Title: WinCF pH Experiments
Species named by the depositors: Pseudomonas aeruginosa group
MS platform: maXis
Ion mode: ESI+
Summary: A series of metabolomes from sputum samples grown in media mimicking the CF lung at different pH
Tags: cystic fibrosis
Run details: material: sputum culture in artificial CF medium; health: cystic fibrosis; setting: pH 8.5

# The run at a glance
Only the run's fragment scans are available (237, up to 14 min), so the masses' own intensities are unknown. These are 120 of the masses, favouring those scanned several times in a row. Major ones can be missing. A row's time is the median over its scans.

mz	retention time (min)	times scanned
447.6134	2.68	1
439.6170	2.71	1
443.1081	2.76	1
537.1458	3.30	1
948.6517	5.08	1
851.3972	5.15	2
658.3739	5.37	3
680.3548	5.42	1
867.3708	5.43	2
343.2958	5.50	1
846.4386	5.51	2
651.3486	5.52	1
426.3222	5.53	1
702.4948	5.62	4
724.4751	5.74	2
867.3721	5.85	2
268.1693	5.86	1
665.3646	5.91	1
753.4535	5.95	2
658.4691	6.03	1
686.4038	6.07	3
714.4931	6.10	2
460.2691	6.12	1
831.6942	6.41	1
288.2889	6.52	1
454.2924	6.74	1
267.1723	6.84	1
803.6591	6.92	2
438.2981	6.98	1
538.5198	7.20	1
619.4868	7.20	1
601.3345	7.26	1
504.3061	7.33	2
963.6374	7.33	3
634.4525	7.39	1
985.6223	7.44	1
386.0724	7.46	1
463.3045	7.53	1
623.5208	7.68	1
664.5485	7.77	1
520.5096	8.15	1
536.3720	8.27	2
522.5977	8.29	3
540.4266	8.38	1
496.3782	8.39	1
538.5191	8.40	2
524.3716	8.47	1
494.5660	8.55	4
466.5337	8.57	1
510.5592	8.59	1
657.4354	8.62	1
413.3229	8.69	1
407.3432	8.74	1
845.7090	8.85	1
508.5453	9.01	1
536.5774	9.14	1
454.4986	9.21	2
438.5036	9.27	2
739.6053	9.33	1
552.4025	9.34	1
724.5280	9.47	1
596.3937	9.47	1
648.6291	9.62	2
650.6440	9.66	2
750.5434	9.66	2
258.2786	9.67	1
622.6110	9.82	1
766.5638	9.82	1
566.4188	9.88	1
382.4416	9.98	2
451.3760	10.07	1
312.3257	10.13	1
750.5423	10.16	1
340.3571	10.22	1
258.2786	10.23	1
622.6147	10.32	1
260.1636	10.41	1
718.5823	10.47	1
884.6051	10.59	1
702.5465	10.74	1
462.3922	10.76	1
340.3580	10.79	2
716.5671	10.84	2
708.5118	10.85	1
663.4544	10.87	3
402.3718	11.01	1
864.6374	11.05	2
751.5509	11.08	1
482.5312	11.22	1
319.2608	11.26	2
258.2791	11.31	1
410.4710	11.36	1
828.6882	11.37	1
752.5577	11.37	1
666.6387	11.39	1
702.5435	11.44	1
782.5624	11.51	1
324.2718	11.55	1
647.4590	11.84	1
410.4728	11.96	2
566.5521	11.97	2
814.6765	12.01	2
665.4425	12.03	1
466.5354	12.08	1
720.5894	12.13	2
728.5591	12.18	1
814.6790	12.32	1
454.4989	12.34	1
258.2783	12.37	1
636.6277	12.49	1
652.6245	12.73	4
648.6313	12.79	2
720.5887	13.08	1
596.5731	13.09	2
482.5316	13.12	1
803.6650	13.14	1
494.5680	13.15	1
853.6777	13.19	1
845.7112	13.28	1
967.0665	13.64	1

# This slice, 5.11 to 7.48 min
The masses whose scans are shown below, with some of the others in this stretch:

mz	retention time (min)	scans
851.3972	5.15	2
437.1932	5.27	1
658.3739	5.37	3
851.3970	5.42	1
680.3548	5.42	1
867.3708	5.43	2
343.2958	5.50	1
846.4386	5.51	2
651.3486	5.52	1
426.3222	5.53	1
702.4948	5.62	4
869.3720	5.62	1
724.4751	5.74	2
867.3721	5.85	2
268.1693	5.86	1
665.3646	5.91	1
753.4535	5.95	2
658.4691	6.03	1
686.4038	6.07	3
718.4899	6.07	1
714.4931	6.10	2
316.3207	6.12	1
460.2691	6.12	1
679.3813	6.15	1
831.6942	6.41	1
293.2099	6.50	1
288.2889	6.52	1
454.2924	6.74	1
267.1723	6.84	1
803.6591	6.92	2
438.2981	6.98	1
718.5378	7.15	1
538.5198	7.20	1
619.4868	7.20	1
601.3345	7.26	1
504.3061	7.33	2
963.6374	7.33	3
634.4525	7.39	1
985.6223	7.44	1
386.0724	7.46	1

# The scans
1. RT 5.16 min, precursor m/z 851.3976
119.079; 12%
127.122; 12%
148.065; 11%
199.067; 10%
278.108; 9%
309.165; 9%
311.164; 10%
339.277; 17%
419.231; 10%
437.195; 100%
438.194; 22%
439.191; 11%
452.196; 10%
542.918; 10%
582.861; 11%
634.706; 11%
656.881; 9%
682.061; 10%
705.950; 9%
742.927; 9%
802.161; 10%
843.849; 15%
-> By mass alone: 127.122 C7H15N2+. Formula: undetermined. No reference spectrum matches.

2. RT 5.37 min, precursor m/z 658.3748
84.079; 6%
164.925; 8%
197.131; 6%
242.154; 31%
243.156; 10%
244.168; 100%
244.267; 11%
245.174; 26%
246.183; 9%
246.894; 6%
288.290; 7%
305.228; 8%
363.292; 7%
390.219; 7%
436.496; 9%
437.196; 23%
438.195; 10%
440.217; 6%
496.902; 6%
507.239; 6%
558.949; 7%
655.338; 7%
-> Ion formula probably C41H48N5O3+.
Possible structures for C41H47N5O3 [M+H]+ (probability): CC(C)(C)Cc1cnc2c(c1)C(NCC(O)C(Cc1ccccc1)NC(=O)c1ccc3ncn(Cc4ccccc4)c3c1)CC1(CCC1)O2, p=10%; not listed, p=90%
Annotated peaks: m/z 242.154 C16H20NO+; m/z 437.196 C27H25N4O2+; m/z 507.239 C31H31N4O3+

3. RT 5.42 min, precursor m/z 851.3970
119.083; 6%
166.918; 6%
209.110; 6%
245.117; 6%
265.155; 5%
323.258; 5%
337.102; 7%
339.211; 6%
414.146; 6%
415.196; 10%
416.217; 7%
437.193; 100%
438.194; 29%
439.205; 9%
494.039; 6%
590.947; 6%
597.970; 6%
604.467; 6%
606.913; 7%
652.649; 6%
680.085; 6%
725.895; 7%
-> Ion formula probably C48H60NaO12+. This scan alone may not settle the call.
Annotated peaks: m/z 245.117 C15H17O3+; m/z 265.155 C17H22NaO+; m/z 323.258 C20H35O3+; m/z 339.211 C26H27+

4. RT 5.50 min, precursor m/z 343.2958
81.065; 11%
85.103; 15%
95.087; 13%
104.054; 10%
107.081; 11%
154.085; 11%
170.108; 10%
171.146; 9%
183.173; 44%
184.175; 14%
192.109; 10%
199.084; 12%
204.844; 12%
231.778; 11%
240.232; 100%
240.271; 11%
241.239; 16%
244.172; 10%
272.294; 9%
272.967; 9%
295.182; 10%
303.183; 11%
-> Composition C19H39N2O3+; not identified further.

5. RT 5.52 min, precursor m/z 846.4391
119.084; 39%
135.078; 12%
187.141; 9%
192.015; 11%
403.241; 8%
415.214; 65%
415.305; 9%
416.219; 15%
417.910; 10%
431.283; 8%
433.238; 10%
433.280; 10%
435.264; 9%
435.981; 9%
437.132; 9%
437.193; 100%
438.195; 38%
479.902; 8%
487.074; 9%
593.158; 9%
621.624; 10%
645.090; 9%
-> [2M+NH4]+ of C24H30O6; a weak lead is Dimethyldibenzylidene sorbitol, Cc1ccc(C2OC3COC(c4ccc(C)c(C)c4)OC3C(C(O)CO)O2)cc1C or something close to it. This ion alone may not settle the call.
Annotated peaks: m/z 403.241 C31H31+; m/z 415.214 C27H29NO3+•; m/z 415.305 C23H43O6+; m/z 433.238 C28H33O4+; m/z 433.280 C22H41O8+; m/z 437.193 C26H29O6+

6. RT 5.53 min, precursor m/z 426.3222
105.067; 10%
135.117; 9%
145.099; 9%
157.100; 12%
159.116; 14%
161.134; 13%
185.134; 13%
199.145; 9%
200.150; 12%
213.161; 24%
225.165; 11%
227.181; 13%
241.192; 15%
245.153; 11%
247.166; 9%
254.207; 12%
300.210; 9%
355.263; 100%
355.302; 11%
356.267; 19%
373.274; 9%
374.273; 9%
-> Likely cholic acid, CC(CCC(=O)O)C1CCC2C3C(O)CC4CC(O)CCC4(C)C3CC(O)C12C or a close isomer (C24H40O5, [M+NH4]+).

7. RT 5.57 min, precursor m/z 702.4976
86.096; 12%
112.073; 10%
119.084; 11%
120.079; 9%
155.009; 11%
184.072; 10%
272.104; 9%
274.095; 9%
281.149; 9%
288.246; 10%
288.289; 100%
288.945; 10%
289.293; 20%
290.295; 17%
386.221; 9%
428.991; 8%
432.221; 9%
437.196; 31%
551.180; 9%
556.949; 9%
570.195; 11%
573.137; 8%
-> Ion formula probably C41H68NO8+. This scan alone may not settle the call.
Annotated peaks: m/z 86.096 C5H12N+; m/z 288.289 C17H38NO2+

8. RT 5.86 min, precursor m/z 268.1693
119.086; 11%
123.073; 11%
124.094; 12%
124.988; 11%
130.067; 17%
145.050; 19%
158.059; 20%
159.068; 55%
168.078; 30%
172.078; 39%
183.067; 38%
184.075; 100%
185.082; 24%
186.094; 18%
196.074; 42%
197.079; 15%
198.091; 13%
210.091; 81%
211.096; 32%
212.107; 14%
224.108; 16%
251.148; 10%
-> Precursor loses C4H8 to 212.107. Ranked ion formulas (unconfirmed): C18H22NO+, score 0.87. If right, neutral C18H21NO, [M+H]+. Under C18H22NO+: assigned product ions: 224.108 C15H14NO+, 212.107 C14H14NO+, 210.091 C14H12NO+, 198.091 C13H12NO+, 119.086 C9H11+. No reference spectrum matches.

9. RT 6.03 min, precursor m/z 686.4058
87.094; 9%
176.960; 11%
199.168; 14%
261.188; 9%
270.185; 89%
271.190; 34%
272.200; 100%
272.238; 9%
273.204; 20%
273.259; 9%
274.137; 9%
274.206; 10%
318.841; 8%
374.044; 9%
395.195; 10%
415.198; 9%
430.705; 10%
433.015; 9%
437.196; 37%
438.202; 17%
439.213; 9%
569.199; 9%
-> Formula: undetermined. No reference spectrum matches.

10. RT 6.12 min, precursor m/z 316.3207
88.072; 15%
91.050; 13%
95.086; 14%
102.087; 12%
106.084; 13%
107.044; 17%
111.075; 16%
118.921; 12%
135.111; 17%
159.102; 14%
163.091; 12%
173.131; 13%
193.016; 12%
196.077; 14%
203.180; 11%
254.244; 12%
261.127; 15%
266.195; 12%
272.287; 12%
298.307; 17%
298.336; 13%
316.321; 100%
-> Ion formula probably C19H42NO2+. Some main peaks are unassigned, so the spectrum may be mixed.

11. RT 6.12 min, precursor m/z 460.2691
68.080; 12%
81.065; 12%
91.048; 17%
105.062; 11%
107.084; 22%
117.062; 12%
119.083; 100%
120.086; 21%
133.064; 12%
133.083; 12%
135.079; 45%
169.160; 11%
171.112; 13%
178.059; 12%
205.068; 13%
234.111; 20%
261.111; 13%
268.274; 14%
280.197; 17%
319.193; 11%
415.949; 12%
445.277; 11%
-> Ion formula probably C26H38NO6+. This scan alone may not settle the call. Some main peaks are unassigned, so the spectrum may be mixed.

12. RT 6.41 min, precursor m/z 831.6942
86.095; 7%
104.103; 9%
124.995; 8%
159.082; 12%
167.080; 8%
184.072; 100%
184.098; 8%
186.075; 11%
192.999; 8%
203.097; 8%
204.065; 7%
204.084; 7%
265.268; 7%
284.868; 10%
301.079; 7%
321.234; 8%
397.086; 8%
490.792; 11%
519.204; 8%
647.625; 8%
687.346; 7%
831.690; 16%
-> Likely formula C47H92NO7P ([M+NH4]+, ion C47H96N2O7P+).
Annotated peaks: m/z 184.098 C9H14NO3+; m/z 192.999 C4H6N2O5P+; m/z 204.065 C11H10NO3+; m/z 831.690 precursor

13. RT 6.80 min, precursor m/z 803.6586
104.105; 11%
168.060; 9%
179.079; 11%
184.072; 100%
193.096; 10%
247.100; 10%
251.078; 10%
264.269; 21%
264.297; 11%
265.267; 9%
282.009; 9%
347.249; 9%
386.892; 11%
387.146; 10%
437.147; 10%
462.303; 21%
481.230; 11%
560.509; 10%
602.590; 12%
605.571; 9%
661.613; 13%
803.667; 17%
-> A weak lead: SM 40:1;O3, C45H91N2O7P, [M+H]+. This scan alone may not settle the call.
Annotated peaks: m/z 193.096 C10H13N2O2+; m/z 251.078 C8H16N2O5P+; m/z 264.269 C18H34N+; m/z 605.571 C35H78N2O3P+; m/z 803.667 precursor

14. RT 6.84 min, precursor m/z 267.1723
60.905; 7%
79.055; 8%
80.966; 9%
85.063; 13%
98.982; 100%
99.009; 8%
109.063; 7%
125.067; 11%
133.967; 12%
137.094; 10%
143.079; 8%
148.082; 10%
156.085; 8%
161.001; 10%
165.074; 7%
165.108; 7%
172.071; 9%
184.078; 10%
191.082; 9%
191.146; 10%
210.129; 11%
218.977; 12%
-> Ion formula probably C12H28O4P+. Some main peaks are unassigned, so the spectrum may be mixed.

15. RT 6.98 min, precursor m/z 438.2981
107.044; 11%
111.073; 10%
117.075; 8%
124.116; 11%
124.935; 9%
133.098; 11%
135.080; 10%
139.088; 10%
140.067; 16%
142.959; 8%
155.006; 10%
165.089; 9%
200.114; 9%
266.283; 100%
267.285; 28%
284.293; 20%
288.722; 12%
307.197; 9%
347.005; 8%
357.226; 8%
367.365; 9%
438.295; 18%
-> Ion formula probably C21H45NO6P+.
Possible structures (probability): CCCCCCCCCCCCCCCC(O)C(COP(=O)(O)OC)NC(C)=O as [M+H]+, p=5%; CCCCCCCCC=CCCCCCCCC1OCC(COP(=O)(O)O)O1 as [M+NH4]+, p=4%; CCCCCCCC=CCCCCCCCCC1OCC(COP(=O)(O)O)O1 as [M+NH4]+, p=3%; not listed, p=88%
Annotated peaks: m/z 135.080 C9H11O+; m/z 266.283 C18H36N+; m/z 284.293 C18H38NO+; m/z 438.295 precursor

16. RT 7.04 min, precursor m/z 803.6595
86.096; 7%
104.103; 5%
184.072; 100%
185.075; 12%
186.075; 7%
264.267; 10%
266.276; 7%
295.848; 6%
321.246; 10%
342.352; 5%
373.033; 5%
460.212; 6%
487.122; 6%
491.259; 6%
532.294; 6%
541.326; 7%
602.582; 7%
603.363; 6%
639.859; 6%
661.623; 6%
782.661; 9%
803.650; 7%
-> Ion formula probably C45H92N2O7P+.
Annotated peaks: m/z 86.096 C5H12N+; m/z 264.267 C18H34N+

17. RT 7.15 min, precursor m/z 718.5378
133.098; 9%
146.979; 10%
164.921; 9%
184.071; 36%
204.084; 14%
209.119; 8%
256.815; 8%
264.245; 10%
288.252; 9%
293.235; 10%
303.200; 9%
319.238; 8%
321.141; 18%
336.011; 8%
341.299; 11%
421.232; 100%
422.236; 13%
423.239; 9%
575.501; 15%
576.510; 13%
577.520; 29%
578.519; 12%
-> Ion formula probably C39H77NO8P+. Class: Glycerophospholipids.
Annotated peaks: m/z 288.252 C16H34NO3+; m/z 319.238 C17H36O3P+; m/z 421.232 C20H38O7P+; m/z 575.501 C37H67O4+; m/z 576.510 C33H71NO4P+; m/z 577.520 C37H69O4+

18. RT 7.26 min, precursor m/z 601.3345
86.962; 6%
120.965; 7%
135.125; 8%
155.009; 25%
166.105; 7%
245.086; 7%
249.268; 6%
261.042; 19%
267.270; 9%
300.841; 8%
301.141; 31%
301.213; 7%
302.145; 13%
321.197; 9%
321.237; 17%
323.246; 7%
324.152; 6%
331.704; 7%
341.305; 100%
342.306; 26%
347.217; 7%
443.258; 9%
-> A weak lead: LPI 18:0, C27H53O12P, [M+H]+. This scan alone may not settle the call.
Annotated peaks: m/z 245.086 C7H17O9+; m/z 301.141 C11H26O7P+; m/z 341.305 C21H41O3+

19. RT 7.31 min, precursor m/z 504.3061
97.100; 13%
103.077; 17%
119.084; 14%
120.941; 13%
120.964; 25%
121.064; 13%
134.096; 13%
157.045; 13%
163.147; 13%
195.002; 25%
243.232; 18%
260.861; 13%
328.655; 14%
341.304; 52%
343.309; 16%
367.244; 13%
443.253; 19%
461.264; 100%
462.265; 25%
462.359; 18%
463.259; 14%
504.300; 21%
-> Likely the lipid LPE 18:0 (C23H48NO7P, [M+Na]+).
Annotated peaks: m/z 121.064 C8H9O+; m/z 134.096 C9H12N+; m/z 195.002 C3H9NaO6P+; m/z 243.232 C15H31O2+; m/z 341.304 C21H41O3+; m/z 443.253 C21H41NaO6P+ (C2H7NO lost); m/z 461.264 C21H43NaO7P+ (C2H5N lost); m/z 504.300 precursor

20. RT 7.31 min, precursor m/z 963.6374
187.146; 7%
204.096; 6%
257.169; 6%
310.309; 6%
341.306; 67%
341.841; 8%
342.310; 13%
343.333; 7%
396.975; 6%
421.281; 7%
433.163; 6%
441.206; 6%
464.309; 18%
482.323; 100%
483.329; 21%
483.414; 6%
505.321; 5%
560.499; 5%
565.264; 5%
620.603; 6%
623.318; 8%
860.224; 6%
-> Comes out with scan 19, and together they fit one molecule, C23H48NO7P, as [M+Na]+ there and [2M+H]+ here. So this ion is probably C46H97N2O14P2+.
Annotated peaks: m/z 310.309 C20H40NO+; m/z 343.333 C20H43N2O2+

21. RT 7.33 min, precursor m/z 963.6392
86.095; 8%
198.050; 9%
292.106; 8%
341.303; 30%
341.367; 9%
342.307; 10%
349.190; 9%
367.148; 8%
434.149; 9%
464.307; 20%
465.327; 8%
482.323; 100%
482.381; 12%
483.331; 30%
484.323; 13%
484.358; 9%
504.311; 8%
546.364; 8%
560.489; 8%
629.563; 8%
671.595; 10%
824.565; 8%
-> Elutes with scan 19, and the two masses fit one molecule, C23H48NO7P, as [M+Na]+ there and [2M+H]+ here. The ion is then C46H97N2O14P2+.
Annotated peaks: m/z 292.106 C8H24NO6P2+; m/z 341.303 C21H41O3+; m/z 482.381 C28H52NO5+; m/z 484.358 C34H46NO+; m/z 546.364 C28H52NO9+; m/z 560.489 C32H66NO6+

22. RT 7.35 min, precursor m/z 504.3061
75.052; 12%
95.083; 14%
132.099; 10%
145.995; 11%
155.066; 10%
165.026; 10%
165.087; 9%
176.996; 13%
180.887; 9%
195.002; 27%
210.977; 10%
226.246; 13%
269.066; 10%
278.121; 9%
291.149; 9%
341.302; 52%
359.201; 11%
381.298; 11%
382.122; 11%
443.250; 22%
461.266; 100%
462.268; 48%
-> Likely the lipid LPE 18:0 (C23H48NO7P, [M+Na]+).
Annotated peaks: m/z 195.002 C3H9NaO6P+; m/z 381.298 C21H42NaO4+; m/z 443.250 C21H41NaO6P+ (C2H7NO lost); m/z 461.266 C21H43NaO7P+ (C2H5N lost)

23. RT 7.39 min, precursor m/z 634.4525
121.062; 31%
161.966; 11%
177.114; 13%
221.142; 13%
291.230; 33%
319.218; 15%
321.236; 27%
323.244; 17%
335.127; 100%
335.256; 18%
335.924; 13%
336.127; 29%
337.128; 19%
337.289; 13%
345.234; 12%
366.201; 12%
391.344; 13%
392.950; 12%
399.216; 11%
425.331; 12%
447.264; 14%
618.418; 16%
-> Composition C33H64NO10+; not identified further. This scan alone may not settle the call.

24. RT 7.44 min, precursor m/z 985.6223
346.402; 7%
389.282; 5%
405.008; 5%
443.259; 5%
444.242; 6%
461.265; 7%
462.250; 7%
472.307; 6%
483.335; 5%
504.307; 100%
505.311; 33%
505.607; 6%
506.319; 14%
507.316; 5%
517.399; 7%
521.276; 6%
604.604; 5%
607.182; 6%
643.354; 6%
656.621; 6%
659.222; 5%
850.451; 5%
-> Ion formula probably C46H96N2NaO14P2+. This scan alone may not settle the call.

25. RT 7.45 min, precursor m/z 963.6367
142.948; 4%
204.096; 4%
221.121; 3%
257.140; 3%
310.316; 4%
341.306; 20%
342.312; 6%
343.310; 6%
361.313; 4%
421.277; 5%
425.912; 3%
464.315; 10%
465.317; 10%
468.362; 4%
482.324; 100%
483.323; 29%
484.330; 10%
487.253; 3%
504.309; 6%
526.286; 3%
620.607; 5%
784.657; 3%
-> Elutes with scan 19, and together they fit one molecule, C23H48NO7P, as [M+Na]+ there and [2M+H]+ here. The ion is then C46H97N2O14P2+.

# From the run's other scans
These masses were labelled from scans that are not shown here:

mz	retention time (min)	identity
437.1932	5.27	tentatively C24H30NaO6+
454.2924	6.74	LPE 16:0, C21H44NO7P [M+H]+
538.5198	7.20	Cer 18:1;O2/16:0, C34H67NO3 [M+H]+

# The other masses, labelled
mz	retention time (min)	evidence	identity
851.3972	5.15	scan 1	unassigned
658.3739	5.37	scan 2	tentatively C41H48N5O3+
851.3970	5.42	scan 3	tentatively C48H60NaO12+
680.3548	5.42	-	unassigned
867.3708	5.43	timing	probably [2M+K]+ of the molecule that gives 846.4386 (tentatively Dimethyldibenzylidene sorbitol or an isomer)
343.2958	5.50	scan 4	probably C19H39N2O3+
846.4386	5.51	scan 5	tentatively Dimethyldibenzylidene sorbitol or an isomer, C24H30O6 [2M+NH4]+
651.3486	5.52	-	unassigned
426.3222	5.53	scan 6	likely cholic acid or an isomer, C24H40O5 [M+NH4]+
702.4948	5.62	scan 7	tentatively C41H68NO8+
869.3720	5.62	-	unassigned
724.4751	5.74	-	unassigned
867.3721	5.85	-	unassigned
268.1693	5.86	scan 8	unassigned
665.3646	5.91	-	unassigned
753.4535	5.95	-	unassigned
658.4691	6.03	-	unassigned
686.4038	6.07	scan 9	unassigned
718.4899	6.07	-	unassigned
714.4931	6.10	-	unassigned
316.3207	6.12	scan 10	tentatively C19H42NO2+ (the spectrum may be mixed)
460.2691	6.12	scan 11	tentatively C26H38NO6+ (the spectrum may be mixed)
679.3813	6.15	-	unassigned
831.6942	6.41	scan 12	probably C47H92NO7P [M+NH4]+
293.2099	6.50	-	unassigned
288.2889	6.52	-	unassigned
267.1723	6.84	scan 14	tentatively C12H28O4P+ (the spectrum may be mixed)
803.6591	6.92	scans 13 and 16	tentatively SM 40:1;O3, C45H91N2O7P [M+H]+
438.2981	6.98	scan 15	tentatively C21H45NO6P+
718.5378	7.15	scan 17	tentatively C39H77NO8P+
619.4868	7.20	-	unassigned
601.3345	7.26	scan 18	tentatively LPI 18:0, C27H53O12P [M+H]+
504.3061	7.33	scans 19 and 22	likely LPE 18:0, C23H48NO7P [M+Na]+
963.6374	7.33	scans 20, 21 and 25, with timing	probably [2M+H]+ of the molecule that gives 504.3061 (likely LPE 18:0)
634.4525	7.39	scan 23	probably C33H64NO10+
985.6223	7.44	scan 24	tentatively C46H96N2NaO14P2+
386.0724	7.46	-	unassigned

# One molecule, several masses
- At 5.51 min, 2 masses probably come from one molecule, tentatively Dimethyldibenzylidene sorbitol or an isomer (C24H30O6): 846.4386 [2M+NH4]+ and 867.3708 [2M+K]+.
- At 7.33 min, 2 masses probably come from one molecule, likely LPE 18:0 (C23H48NO7P): 504.3061 [M+Na]+ and 963.6374 [2M+H]+.